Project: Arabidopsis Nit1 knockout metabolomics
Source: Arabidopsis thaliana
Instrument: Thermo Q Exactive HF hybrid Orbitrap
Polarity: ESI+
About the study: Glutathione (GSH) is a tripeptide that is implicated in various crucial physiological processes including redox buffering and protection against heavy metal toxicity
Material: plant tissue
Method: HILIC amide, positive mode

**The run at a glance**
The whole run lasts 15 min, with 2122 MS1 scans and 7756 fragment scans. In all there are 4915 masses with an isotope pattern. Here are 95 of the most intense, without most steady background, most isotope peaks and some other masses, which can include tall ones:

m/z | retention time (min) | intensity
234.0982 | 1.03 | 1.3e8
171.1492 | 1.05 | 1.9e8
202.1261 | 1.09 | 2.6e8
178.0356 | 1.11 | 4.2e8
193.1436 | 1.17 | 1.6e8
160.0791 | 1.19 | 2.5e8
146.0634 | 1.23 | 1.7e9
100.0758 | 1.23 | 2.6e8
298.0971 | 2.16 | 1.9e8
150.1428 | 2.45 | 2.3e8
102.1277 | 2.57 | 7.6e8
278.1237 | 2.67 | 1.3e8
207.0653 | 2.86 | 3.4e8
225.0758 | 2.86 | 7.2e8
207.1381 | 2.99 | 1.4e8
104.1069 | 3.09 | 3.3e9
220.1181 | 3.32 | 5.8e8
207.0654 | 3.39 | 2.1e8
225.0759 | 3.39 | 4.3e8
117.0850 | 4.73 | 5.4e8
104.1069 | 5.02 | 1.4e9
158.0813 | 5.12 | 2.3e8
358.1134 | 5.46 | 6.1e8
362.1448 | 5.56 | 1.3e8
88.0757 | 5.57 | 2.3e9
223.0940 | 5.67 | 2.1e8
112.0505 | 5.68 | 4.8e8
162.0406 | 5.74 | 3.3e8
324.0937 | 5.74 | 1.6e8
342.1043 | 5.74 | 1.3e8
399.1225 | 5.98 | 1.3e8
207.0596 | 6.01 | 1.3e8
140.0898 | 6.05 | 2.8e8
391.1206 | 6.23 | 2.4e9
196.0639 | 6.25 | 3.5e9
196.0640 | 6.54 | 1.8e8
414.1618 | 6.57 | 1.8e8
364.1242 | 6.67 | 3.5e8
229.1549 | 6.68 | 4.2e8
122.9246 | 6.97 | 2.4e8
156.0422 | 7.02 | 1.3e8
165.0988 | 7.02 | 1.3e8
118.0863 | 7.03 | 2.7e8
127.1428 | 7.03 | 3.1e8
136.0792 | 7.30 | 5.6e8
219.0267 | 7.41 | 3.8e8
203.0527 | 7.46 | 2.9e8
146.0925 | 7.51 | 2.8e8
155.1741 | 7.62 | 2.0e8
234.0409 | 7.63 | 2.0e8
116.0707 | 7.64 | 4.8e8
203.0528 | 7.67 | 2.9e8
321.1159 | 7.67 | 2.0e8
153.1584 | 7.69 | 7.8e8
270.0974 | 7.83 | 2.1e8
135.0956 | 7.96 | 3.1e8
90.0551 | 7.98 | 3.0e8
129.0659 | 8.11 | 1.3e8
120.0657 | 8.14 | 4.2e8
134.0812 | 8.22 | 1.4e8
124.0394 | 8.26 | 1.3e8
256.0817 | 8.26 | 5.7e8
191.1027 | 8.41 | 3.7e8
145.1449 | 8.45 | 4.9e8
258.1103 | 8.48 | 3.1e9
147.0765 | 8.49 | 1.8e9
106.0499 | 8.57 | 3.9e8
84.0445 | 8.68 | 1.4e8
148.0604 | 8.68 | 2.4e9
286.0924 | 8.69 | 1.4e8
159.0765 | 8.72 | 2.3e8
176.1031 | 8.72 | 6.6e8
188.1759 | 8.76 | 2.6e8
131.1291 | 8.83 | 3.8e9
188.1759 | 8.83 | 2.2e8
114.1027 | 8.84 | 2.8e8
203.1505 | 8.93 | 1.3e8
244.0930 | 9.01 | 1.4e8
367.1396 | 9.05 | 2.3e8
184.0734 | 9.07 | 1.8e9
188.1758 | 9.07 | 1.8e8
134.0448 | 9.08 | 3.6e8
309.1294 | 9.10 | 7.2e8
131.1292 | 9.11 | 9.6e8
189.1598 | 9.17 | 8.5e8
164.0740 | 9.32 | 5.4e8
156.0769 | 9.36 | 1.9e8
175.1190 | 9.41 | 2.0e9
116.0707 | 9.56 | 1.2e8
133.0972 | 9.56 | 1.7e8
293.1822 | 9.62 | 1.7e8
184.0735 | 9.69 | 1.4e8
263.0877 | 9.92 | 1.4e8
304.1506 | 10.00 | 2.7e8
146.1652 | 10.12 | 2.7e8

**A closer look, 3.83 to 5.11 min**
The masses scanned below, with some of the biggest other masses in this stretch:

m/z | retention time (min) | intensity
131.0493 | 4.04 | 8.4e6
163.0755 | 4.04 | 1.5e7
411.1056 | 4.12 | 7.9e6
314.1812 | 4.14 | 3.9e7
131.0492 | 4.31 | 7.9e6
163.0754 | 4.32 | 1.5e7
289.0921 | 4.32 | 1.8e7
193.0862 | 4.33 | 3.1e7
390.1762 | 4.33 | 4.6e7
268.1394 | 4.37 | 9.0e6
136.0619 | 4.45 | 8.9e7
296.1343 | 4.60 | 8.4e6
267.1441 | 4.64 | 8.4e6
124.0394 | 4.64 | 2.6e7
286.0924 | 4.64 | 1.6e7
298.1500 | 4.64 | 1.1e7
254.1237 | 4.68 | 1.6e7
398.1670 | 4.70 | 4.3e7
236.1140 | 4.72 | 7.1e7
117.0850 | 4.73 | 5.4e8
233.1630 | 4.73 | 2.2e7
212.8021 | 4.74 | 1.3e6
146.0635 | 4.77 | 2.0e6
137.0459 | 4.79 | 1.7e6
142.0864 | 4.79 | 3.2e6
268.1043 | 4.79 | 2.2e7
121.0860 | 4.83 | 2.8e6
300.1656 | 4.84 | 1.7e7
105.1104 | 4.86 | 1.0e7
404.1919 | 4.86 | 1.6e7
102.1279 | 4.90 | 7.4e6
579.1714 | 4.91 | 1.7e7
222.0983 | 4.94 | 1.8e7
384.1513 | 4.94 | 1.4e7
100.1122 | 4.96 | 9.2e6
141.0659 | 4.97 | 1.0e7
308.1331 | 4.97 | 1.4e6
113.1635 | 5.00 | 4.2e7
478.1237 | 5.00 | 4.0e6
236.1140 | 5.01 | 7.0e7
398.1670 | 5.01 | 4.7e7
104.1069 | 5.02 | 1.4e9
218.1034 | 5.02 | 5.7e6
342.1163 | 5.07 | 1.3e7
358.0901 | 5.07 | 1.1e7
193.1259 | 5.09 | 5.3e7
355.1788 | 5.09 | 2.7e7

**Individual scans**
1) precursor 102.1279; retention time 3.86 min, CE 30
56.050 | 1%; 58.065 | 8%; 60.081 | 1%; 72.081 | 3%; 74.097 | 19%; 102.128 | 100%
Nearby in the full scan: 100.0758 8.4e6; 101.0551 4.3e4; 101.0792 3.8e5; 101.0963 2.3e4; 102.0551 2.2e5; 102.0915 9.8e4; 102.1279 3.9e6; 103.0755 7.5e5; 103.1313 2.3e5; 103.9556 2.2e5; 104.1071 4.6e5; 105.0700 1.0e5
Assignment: Likely formula C6H15N ([M+H]+, ion C6H16N+). Estimated probability 0.92.
Peak formulas, by exact mass: m/z 102.128 C6H16N+ precursor; m/z 74.097 C4H12N+ loss of C2H4; m/z 72.081 C4H10N+ loss of C2H6; m/z 60.081 C3H10N+ loss of C3H6; m/z 58.065 C3H8N+ loss of C3H8
Chance of each structure for C6H15N [M+H]+: Triethylamine, CCN(CC)CC, p=0.45; not listed, p=0.55

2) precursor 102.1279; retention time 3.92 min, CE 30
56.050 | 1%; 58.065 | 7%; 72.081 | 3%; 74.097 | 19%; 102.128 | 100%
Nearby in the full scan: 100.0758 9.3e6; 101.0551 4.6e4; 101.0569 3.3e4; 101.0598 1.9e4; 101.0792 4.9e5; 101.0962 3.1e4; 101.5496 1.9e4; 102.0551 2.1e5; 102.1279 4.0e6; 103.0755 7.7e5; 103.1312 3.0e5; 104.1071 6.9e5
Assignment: Likely formula C6H15N ([M+H]+, ion C6H16N+). Estimated probability 0.92.
Peak formulas, by exact mass: m/z 102.128 C6H16N+ precursor; m/z 74.097 C4H12N+ loss of C2H4; m/z 72.081 C4H10N+ loss of C2H6; m/z 58.065 C3H8N+ loss of C3H8
Chance of each structure for C6H15N [M+H]+: Triethylamine, CCN(CC)CC, p=0.45; not listed, p=0.55

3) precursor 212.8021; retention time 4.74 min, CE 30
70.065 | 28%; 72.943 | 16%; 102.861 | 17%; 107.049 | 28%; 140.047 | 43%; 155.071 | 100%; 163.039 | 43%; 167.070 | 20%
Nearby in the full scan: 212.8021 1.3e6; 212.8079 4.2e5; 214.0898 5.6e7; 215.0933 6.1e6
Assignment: No formula scored well. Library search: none.

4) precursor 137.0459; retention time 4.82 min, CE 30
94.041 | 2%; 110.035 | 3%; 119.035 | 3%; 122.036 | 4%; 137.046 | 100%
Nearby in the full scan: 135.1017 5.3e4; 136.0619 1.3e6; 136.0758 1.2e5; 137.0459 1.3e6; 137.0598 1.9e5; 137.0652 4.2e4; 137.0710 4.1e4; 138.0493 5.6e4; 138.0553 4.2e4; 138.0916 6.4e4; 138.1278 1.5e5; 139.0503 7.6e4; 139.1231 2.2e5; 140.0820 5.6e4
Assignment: Likely formula C5H4N4O ([M+H]+, ion C5H5N4O+). Estimated probability 0.95.
Peak formulas, by exact mass: m/z 137.046 C5H5N4O+ precursor; m/z 119.035 C5H3N4+ loss of H2O; m/z 110.035 C4H4N3O+ loss of HCN; m/z 94.041 C4H4N3+ loss of HNCO
Chance of each structure for C5H4N4O [M+H]+: Hypoxanthine, Oc1ncnc2nc[nH]c12, p=0.36; Allopurinol, Oc1ncnc2n[nH]cc12, p=0.06; not listed, p=0.58

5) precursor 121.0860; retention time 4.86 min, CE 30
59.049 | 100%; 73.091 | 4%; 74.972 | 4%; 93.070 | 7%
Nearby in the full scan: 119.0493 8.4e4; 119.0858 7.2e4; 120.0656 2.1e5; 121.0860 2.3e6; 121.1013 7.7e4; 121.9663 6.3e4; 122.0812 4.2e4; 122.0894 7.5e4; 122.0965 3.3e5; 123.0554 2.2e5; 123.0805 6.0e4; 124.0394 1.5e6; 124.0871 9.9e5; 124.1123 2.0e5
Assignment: Tentatively 2-(2-Methoxyethoxy)ethanol, COCCOCCO (C5H12O3, [M+H]+). Estimated probability 0.64. Likely class: Organooxygen compounds.
Peak formulas, by exact mass: m/z 59.049 C3H7O+ loss of C2H6O2
Chance of each structure for C5H12O3 [M+H]+: 2-(2-Methoxyethoxy)ethanol, COCCOCCO, p=0.64; not listed, p=0.36

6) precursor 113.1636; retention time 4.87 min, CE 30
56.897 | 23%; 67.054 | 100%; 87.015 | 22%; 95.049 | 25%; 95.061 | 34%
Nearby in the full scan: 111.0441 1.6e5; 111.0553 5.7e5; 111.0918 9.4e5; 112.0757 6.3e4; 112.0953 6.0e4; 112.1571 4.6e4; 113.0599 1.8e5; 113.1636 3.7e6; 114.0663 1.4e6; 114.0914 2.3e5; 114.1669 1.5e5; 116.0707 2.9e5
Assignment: No formula scored well. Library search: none.

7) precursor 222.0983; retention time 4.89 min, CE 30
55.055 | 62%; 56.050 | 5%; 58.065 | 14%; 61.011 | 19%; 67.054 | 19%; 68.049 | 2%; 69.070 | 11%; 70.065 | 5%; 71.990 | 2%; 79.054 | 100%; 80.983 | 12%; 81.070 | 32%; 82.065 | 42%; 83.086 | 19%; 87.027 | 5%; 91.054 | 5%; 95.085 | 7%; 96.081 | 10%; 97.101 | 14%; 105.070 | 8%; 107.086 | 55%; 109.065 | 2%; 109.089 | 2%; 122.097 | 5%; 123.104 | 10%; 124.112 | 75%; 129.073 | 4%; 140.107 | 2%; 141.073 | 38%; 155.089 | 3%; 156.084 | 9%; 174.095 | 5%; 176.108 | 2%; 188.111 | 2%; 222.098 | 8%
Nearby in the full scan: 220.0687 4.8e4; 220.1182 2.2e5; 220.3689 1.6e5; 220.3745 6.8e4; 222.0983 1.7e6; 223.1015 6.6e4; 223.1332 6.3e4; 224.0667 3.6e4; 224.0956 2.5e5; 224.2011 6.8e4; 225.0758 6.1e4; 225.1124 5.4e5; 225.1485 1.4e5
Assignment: Ion formula probably C9H20NOS2+. Estimated probability 0.59.
Peak formulas, by exact mass: m/z 222.098 C9H20NOS2+ precursor; m/z 174.095 C8H16NOS+ loss of CH4S; m/z 156.084 C8H14NS+; m/z 141.073 C8H13S+; m/z 129.073 C7H13S+ loss of C2H7NOS; m/z 124.112 C8H14N+; m/z 122.097 C8H12N+; m/z 107.086 C8H11+; m/z 105.070 C8H9+; m/z 97.101 C7H13+; m/z 96.081 C6H10N+; m/z 95.085 C7H11+; m/z 91.054 C7H7+; m/z 87.027 C4H7S+; m/z 83.086 C6H11+; m/z 82.065 C5H8N+; m/z 81.070 C6H9+; m/z 80.983 CH5S2+; m/z 79.054 C6H7+; m/z 70.065 C4H8N+; m/z 69.070 C5H9+; m/z 67.054 C5H7+; m/z 61.011 C2H5S+; m/z 58.065 C3H8N+; m/z 56.050 C3H6N+; m/z 55.055 C4H7+
Chance of each structure for C9H19NOS2 [M+H]+: N-hydroxy-8-methylsulfanyloctanethioamide, CSCCCCCCCC(S)=NO (in silico), p=0.12; not listed, p=0.88

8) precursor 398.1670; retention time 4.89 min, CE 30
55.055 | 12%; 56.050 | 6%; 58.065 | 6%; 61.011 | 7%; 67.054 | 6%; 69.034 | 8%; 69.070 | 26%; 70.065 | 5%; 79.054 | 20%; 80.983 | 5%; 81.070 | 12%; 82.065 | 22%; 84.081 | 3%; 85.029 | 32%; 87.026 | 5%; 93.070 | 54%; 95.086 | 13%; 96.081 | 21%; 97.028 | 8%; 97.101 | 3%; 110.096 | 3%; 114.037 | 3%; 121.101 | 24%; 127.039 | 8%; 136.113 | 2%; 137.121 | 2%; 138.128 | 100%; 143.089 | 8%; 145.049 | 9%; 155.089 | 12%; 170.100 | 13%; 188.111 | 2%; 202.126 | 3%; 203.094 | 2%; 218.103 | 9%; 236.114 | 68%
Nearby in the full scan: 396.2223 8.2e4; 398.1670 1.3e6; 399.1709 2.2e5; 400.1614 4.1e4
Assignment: [M+H]+ of C16H31NO6S2; a weak lead is 8-methylthiooctylglucosinolate, CSCCCCCCCCC(=NO)SC1OC(CO)C(O)C(O)C1O or something close to it. Estimated probability 0.63. Likely class: Organooxygen compounds.
Peak formulas, by exact mass: m/z 236.114 C10H22NOS2+; m/z 218.103 C10H20NS2+; m/z 170.100 C9H16NS+; m/z 155.089 C9H15S+; m/z 145.049 C6H9O4+; m/z 143.089 C8H15S+; m/z 138.128 C9H16N+; m/z 127.039 C6H7O3+; m/z 121.101 C9H13+; m/z 97.028 C5H5O2+; m/z 96.081 C6H10N+; m/z 95.086 C7H11+; m/z 93.070 C7H9+; m/z 87.026 C4H7S+; m/z 85.029 C4H5O2+; m/z 82.065 C5H8N+; m/z 81.070 C6H9+; m/z 79.054 C6H7+; m/z 70.065 C4H8N+; m/z 69.070 C5H9+; m/z 69.034 C4H5O+; m/z 67.054 C5H7+; m/z 61.011 C2H5S+; m/z 58.065 C3H8N+; m/z 56.050 C3H6N+; m/z 55.055 C4H7+
Chance of each structure for C16H31NO6S2 [M+H]+: 8-methylthiooctylglucosinolate, CSCCCCCCCCC(=NO)SC1OC(CO)C(O)C(O)C1O, p=0.32; not listed, p=0.68

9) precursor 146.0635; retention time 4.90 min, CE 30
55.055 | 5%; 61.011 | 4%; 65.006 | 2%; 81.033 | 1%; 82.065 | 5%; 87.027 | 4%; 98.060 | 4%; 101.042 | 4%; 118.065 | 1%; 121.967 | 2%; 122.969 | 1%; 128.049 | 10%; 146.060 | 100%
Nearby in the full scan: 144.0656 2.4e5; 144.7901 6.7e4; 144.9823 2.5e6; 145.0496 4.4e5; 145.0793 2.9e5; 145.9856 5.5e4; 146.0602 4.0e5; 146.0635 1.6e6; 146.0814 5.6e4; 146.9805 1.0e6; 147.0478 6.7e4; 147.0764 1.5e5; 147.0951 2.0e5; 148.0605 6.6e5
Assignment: Neutral losses: CH3NO to 101.042, CH4S to 98.060. Fragments with one fitting formula: 98.060 C5H8NO+, 82.065 C5H8N+, 55.055 C4H7+. No formula scored well. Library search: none.

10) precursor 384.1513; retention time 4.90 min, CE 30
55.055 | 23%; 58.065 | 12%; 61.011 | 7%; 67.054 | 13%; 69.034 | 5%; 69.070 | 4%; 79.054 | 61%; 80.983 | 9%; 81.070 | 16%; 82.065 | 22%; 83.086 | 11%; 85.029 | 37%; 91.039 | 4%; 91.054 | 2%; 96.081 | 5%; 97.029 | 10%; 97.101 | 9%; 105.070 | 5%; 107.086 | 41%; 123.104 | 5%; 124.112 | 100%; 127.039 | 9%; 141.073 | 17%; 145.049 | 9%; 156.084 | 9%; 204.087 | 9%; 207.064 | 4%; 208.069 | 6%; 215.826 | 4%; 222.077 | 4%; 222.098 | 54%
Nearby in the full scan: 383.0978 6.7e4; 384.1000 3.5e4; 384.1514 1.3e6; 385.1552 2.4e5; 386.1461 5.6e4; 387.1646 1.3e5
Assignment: Tentatively CSCCCCCCCC(=NO)SC1OC(CO)C(O)C(O)C1O (C15H29NO6S2, [M+H]+). Estimated probability 0.50.
Peak formulas, by exact mass: m/z 222.098 C9H20NOS2+; m/z 207.064 C11H11O4+; m/z 156.084 C8H14NS+; m/z 145.049 C6H9O4+; m/z 141.073 C8H13S+; m/z 127.039 C6H7O3+; m/z 124.112 C8H14N+; m/z 107.086 C8H11+; m/z 105.070 C8H9+; m/z 97.101 C7H13+; m/z 97.029 C5H5O2+; m/z 96.081 C6H10N+; m/z 85.029 C4H5O2+; m/z 83.086 C6H11+; m/z 82.065 C5H8N+; m/z 81.070 C6H9+; m/z 80.983 CH5S2+; m/z 79.054 C6H7+; m/z 69.070 C5H9+; m/z 69.034 C4H5O+; m/z 67.054 C5H7+; m/z 61.011 C2H5S+; m/z 58.065 C3H8N+; m/z 55.055 C4H7+
Chance of each structure for C15H29NO6S2 [M+H]+: CSCCCCCCCC(=NO)SC1OC(CO)C(O)C(O)C1O, p=0.50; not listed, p=0.50

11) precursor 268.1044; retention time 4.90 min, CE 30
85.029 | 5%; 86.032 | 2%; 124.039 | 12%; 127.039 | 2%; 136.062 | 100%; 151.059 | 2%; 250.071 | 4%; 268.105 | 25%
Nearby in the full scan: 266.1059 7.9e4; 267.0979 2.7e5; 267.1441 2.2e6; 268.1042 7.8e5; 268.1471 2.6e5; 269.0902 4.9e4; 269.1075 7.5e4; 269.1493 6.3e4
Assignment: [M+H]+ of C10H13N5O4, probably Adenosine, Nc1ncnc2c1ncn2C1OC(CO)C(O)C1O. Estimated probability 0.79.
Peak formulas, by exact mass: m/z 268.105 C10H14N5O4+ precursor; m/z 136.062 C5H6N5+ protonated adenine; m/z 124.039 C6H6NO2+; m/z 85.029 C4H5O2+
Chance of each structure for C10H13N5O4 [M+H]+: Adenosine, Nc1ncnc2c1ncn2C1OC(CO)C(O)C1O, p=0.79; not listed, p=0.21

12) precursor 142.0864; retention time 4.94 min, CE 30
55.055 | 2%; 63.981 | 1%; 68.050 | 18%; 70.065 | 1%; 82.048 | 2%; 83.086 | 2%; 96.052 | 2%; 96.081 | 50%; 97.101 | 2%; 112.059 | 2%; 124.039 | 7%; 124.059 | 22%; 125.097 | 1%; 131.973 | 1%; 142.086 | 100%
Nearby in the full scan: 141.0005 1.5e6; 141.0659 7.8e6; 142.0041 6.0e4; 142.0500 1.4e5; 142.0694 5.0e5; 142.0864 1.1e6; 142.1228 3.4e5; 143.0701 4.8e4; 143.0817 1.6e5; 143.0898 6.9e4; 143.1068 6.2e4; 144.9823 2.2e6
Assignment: Likely formula C7H11NO2 ([M+H]+, ion C7H12NO2+). Estimated probability 0.73.
Peak formulas, by exact mass: m/z 142.086 C7H12NO2+ precursor; m/z 96.081 C6H10N+ loss of CH2O2; m/z 68.050 C4H6N+ loss of C3H6O2; m/z 55.055 C4H7+ loss of C3H5NO2
Chance of each structure for C7H11NO2 [M+H]+: 1-ethenylpyrrolidine-2-carboxylic acid, C=CN1CCCC1C(=O)O, p=0.07; 2-azabicyclo[2.2.1]heptane-3-carboxylic acid, O=C(O)C1NC2CCC1C2, p=0.04; not listed, p=0.89

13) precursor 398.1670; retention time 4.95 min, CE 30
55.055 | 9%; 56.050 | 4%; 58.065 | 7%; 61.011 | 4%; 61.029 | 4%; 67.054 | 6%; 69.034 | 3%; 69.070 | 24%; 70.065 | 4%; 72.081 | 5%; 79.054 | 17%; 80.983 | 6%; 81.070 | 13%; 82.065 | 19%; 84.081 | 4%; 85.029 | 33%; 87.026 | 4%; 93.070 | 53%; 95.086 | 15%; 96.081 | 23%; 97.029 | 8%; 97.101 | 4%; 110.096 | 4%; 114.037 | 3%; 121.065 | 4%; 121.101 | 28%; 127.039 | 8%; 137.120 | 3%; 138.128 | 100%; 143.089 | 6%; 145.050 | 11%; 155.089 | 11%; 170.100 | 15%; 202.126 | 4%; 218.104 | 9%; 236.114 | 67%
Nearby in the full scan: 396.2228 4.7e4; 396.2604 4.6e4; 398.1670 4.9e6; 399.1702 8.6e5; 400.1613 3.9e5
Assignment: [M+H]+ of C16H31NO6S2; a weak lead is 8-methylthiooctylglucosinolate, CSCCCCCCCCC(=NO)SC1OC(CO)C(O)C(O)C1O or something close to it. Estimated probability 0.63. Likely class: Organooxygen compounds.
Peak formulas, by exact mass: m/z 236.114 C10H22NOS2+; m/z 218.104 C10H20NS2+; m/z 202.126 C10H20NOS+; m/z 170.100 C9H16NS+; m/z 155.089 C9H15S+; m/z 145.050 C6H9O4+; m/z 143.089 C8H15S+; m/z 138.128 C9H16N+; m/z 127.039 C6H7O3+; m/z 121.101 C9H13+; m/z 110.096 C7H12N+; m/z 97.029 C5H5O2+; m/z 96.081 C6H10N+; m/z 95.086 C7H11+; m/z 93.070 C7H9+; m/z 87.026 C4H7S+; m/z 85.029 C4H5O2+; m/z 84.081 C5H10N+; m/z 82.065 C5H8N+; m/z 81.070 C6H9+; m/z 80.983 CH5S2+; m/z 79.054 C6H7+; m/z 72.081 C4H10N+; m/z 70.065 C4H8N+; m/z 69.070 C5H9+; m/z 67.054 C5H7+; m/z 61.029 C2H5O2+; m/z 58.065 C3H8N+; m/z 56.050 C3H6N+; m/z 55.055 C4H7+
Chance of each structure for C16H31NO6S2 [M+H]+: 8-methylthiooctylglucosinolate, CSCCCCCCCCC(=NO)SC1OC(CO)C(O)C(O)C1O, p=0.32; not listed, p=0.68

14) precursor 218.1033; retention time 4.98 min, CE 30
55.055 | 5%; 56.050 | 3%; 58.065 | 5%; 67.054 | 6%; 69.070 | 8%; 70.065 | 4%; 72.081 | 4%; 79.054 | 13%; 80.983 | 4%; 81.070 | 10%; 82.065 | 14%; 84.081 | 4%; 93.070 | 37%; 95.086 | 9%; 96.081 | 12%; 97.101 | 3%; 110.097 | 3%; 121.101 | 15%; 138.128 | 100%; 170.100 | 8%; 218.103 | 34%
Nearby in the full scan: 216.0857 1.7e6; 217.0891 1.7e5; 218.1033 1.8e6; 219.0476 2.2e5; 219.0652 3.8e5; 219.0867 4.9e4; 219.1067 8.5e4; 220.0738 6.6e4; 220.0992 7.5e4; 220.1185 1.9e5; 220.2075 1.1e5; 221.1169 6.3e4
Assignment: Likely formula C10H19NS2 ([M+H]+, ion C10H20NS2+). Estimated probability 0.86.
Peak formulas, by exact mass: m/z 218.103 C10H20NS2+ precursor; m/z 170.100 C9H16NS+ loss of CH4S; m/z 138.128 C9H16N+ loss of CH4S2; m/z 121.101 C9H13+; m/z 96.081 C6H10N+; m/z 95.086 C7H11+; m/z 93.070 C7H9+; m/z 82.065 C5H8N+; m/z 81.070 C6H9+; m/z 80.983 CH5S2+; m/z 79.054 C6H7+; m/z 70.065 C4H8N+; m/z 69.070 C5H9+; m/z 67.054 C5H7+; m/z 58.065 C3H8N+; m/z 55.055 C4H7+

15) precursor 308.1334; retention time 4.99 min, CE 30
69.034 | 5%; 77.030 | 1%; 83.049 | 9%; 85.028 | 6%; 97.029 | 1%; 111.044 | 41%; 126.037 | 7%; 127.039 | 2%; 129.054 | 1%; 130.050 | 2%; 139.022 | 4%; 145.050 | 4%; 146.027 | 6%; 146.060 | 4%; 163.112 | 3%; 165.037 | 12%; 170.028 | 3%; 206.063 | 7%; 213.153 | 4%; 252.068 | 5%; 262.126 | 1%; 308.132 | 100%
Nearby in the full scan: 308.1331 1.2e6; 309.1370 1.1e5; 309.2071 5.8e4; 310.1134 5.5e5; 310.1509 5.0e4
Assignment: Fragments with one fitting formula: 163.112 C11H15O+, 145.050 C6H9O4+, 111.044 C6H7O2+, 85.028 C4H5O2+, 83.049 C5H7O+, 69.034 C4H5O+. No formula scored well. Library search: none.

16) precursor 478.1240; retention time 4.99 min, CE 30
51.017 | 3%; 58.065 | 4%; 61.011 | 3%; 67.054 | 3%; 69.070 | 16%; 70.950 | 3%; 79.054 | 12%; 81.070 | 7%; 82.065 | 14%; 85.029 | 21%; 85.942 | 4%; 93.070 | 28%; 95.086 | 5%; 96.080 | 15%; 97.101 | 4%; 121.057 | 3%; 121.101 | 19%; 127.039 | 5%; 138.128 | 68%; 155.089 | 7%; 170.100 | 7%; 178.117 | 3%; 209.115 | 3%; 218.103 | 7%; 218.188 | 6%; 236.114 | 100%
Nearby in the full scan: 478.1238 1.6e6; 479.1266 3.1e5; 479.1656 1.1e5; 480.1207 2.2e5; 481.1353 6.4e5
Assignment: Tentatively (Methylsulfanyl)octyl glucosinolate, CSCCCCCCCCC(=NOS(=O)(=O)O)SC1OC(CO)C(O)C(O)C1O (C16H31NO9S3, [M+H]+). Estimated probability 0.53.
Peak formulas, by exact mass: m/z 170.100 C9H16NS+; m/z 155.089 C9H15S+; m/z 138.128 C9H16N+; m/z 127.039 C6H7O3+; m/z 121.101 C9H13+; m/z 97.101 C7H13+; m/z 96.080 C6H10N+; m/z 95.086 C7H11+; m/z 93.070 C7H9+; m/z 85.029 C4H5O2+; m/z 82.065 C5H8N+; m/z 81.070 C6H9+; m/z 79.054 C6H7+; m/z 69.070 C5H9+
Chance of each structure for C16H31NO9S3 [M+H]+: (Methylsulfanyl)octyl glucosinolate, CSCCCCCCCCC(=NOS(=O)(=O)O)SC1OC(CO)C(O)C(O)C1O, p=0.53; not listed, p=0.47

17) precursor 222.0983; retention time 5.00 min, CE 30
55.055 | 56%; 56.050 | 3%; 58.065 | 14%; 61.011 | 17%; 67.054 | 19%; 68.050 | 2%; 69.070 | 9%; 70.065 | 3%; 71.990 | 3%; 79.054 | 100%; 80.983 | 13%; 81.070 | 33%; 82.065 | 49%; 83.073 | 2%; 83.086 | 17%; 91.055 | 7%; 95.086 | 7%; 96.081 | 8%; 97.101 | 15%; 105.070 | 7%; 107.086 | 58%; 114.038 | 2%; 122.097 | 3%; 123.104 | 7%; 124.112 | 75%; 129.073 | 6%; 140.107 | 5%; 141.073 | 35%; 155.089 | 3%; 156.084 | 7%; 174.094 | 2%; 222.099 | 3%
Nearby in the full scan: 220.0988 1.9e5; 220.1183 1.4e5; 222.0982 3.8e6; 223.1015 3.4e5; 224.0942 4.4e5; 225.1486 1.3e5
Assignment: Comes out with scan 10, which has this ion among its fragments, so it may be a piece broken off in the ion source. Going by this scan only: Ion formula probably C9H20NOS2+. Estimated probability 0.59.
Peak formulas, by exact mass: m/z 222.099 C9H20NOS2+ precursor; m/z 156.084 C8H14NS+; m/z 141.073 C8H13S+; m/z 140.107 C8H14NO+; m/z 129.073 C7H13S+ loss of C2H7NOS; m/z 124.112 C8H14N+; m/z 107.086 C8H11+; m/z 105.070 C8H9+; m/z 97.101 C7H13+; m/z 96.081 C6H10N+; m/z 95.086 C7H11+; m/z 91.055 C7H7+; m/z 83.086 C6H11+; m/z 82.065 C5H8N+; m/z 81.070 C6H9+; m/z 80.983 CH5S2+; m/z 79.054 C6H7+; m/z 69.070 C5H9+; m/z 67.054 C5H7+; m/z 61.011 C2H5S+; m/z 58.065 C3H8N+; m/z 55.055 C4H7+
Chance of each structure for C9H19NOS2 [M+H]+: N-hydroxy-8-methylsulfanyloctanethioamide, CSCCCCCCCC(S)=NO (in silico), p=0.12; not listed, p=0.88

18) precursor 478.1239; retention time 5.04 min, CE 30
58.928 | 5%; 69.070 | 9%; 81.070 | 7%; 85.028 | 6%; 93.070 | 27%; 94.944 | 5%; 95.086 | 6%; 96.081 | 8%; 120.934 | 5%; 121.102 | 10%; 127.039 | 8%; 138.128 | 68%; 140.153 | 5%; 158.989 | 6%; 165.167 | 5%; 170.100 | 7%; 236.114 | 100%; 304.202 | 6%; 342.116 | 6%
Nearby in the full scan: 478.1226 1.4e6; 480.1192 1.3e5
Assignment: Tentatively (Methylsulfanyl)octyl glucosinolate, CSCCCCCCCCC(=NOS(=O)(=O)O)SC1OC(CO)C(O)C(O)C1O (C16H31NO9S3, [M+H]+). Estimated probability 0.52. Likely class: Organooxygen compounds.
Peak formulas, by exact mass: m/z 236.114 C10H22NOS2+; m/z 170.100 C9H16NS+; m/z 138.128 C9H16N+; m/z 127.039 C6H7O3+; m/z 121.102 C9H13+; m/z 96.081 C6H10N+; m/z 95.086 C7H11+; m/z 93.070 C7H9+; m/z 85.028 C4H5O2+; m/z 81.070 C6H9+; m/z 69.070 C5H9+
Chance of each structure for C16H31NO9S3 [M+H]+: (Methylsulfanyl)octyl glucosinolate, CSCCCCCCCCC(=NOS(=O)(=O)O)SC1OC(CO)C(O)C(O)C1O, p=0.52; not listed, p=0.48

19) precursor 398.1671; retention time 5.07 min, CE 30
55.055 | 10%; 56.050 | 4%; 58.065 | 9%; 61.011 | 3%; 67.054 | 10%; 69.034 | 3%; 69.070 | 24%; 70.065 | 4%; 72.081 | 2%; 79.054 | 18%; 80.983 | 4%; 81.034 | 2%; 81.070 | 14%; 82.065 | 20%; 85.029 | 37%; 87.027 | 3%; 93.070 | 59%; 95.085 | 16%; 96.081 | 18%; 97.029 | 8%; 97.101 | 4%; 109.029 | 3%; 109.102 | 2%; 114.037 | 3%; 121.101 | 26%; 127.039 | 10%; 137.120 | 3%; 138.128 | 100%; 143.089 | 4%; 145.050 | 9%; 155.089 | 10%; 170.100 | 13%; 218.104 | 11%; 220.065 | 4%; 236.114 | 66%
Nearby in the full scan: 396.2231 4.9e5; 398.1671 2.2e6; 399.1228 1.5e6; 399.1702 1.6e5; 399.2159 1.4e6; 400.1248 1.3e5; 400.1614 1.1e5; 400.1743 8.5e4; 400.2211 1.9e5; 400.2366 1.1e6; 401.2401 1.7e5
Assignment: [M+H]+ of C16H31NO6S2; a weak lead is 8-methylthiooctylglucosinolate, CSCCCCCCCCC(=NO)SC1OC(CO)C(O)C(O)C1O or something close to it. Estimated probability 0.63.
Peak formulas, by exact mass: m/z 236.114 C10H22NOS2+; m/z 218.104 C10H20NS2+; m/z 170.100 C9H16NS+; m/z 155.089 C9H15S+; m/z 145.050 C6H9O4+; m/z 143.089 C8H15S+; m/z 138.128 C9H16N+; m/z 127.039 C6H7O3+; m/z 121.101 C9H13+; m/z 97.029 C5H5O2+; m/z 96.081 C6H10N+; m/z 95.085 C7H11+; m/z 93.070 C7H9+; m/z 85.029 C4H5O2+; m/z 82.065 C5H8N+; m/z 81.070 C6H9+; m/z 79.054 C6H7+; m/z 69.070 C5H9+; m/z 67.054 C5H7+; m/z 58.065 C3H8N+; m/z 55.055 C4H7+
Chance of each structure for C16H31NO6S2 [M+H]+: 8-methylthiooctylglucosinolate, CSCCCCCCCCC(=NO)SC1OC(CO)C(O)C(O)C1O, p=0.32; not listed, p=0.68

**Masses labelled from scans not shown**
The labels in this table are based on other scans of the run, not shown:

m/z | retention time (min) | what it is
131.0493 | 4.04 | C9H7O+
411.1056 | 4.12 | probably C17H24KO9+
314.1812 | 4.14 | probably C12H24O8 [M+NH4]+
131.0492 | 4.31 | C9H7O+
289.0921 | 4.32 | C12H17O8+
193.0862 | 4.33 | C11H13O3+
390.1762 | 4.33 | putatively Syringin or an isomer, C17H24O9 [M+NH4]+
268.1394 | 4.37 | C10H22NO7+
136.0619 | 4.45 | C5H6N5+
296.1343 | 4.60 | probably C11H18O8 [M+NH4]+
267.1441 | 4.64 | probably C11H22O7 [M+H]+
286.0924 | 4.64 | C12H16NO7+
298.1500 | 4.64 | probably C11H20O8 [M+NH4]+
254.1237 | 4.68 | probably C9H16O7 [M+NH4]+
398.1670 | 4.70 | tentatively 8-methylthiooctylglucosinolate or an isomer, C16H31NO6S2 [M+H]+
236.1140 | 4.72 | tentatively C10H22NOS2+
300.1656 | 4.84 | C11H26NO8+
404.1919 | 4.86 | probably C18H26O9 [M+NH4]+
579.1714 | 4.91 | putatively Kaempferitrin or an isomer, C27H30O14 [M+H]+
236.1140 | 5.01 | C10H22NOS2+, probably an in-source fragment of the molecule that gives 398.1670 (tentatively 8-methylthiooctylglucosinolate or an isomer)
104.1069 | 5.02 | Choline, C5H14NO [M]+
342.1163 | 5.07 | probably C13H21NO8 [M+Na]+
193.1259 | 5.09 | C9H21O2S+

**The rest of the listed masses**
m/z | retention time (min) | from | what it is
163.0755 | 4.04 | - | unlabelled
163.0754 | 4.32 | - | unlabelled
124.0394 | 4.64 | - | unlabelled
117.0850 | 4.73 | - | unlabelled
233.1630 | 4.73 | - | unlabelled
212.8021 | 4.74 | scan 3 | unlabelled
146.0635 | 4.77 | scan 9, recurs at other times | unlabelled (perhaps background, or a peak's tail)
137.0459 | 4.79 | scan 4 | probably C5H4N4O [M+H]+
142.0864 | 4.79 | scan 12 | probably C7H11NO2 [M+H]+
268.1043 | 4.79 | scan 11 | likely Adenosine, C10H13N5O4 [M+H]+
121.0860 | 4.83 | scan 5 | tentatively 2-(2-Methoxyethoxy)ethanol, C5H12O3 [M+H]+, usually a lab contaminant
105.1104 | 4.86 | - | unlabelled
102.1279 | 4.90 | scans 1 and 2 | probably C6H15N [M+H]+
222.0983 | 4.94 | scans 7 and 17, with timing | C9H20NOS2+, probably an in-source fragment of the molecule that gives 384.1513 (tentatively CSCCCCCCCC(=NO)SC1OC(CO)C(O)C(O)C1O)
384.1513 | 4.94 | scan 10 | tentatively CSCCCCCCCC(=NO)SC1OC(CO)C(O)C(O)C1O, C15H29NO6S2 [M+H]+
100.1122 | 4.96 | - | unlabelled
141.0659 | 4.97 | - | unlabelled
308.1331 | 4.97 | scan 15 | unlabelled
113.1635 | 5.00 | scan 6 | unlabelled
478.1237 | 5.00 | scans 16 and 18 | tentatively (Methylsulfanyl)octyl glucosinolate, C16H31NO9S3 [M+H]+
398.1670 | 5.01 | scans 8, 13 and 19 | tentatively 8-methylthiooctylglucosinolate or an isomer, C16H31NO6S2 [M+H]+
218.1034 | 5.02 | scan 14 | probably C10H19NS2 [M+H]+
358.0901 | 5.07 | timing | probably [M+K]+ of the molecule that gives 342.1163 (C13H21NO8)
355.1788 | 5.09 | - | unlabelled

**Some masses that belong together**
- At 4.94 min, 2 masses probably come from one molecule, tentatively CSCCCCCCCC(=NO)SC1OC(CO)C(O)C(O)C1O (C15H29NO6S2): 384.1513 [M+H]+ and 222.0983 fragment.
- At 5.01 min, 2 masses probably come from one molecule, tentatively 8-methylthiooctylglucosinolate or an isomer (C16H31NO6S2): 398.1670 [M+H]+ and 236.1140 fragment.
- At 5.07 min, 2 masses probably come from one molecule, C13H21NO8: 342.1163 [M+Na]+ and 358.0901 [M+K]+.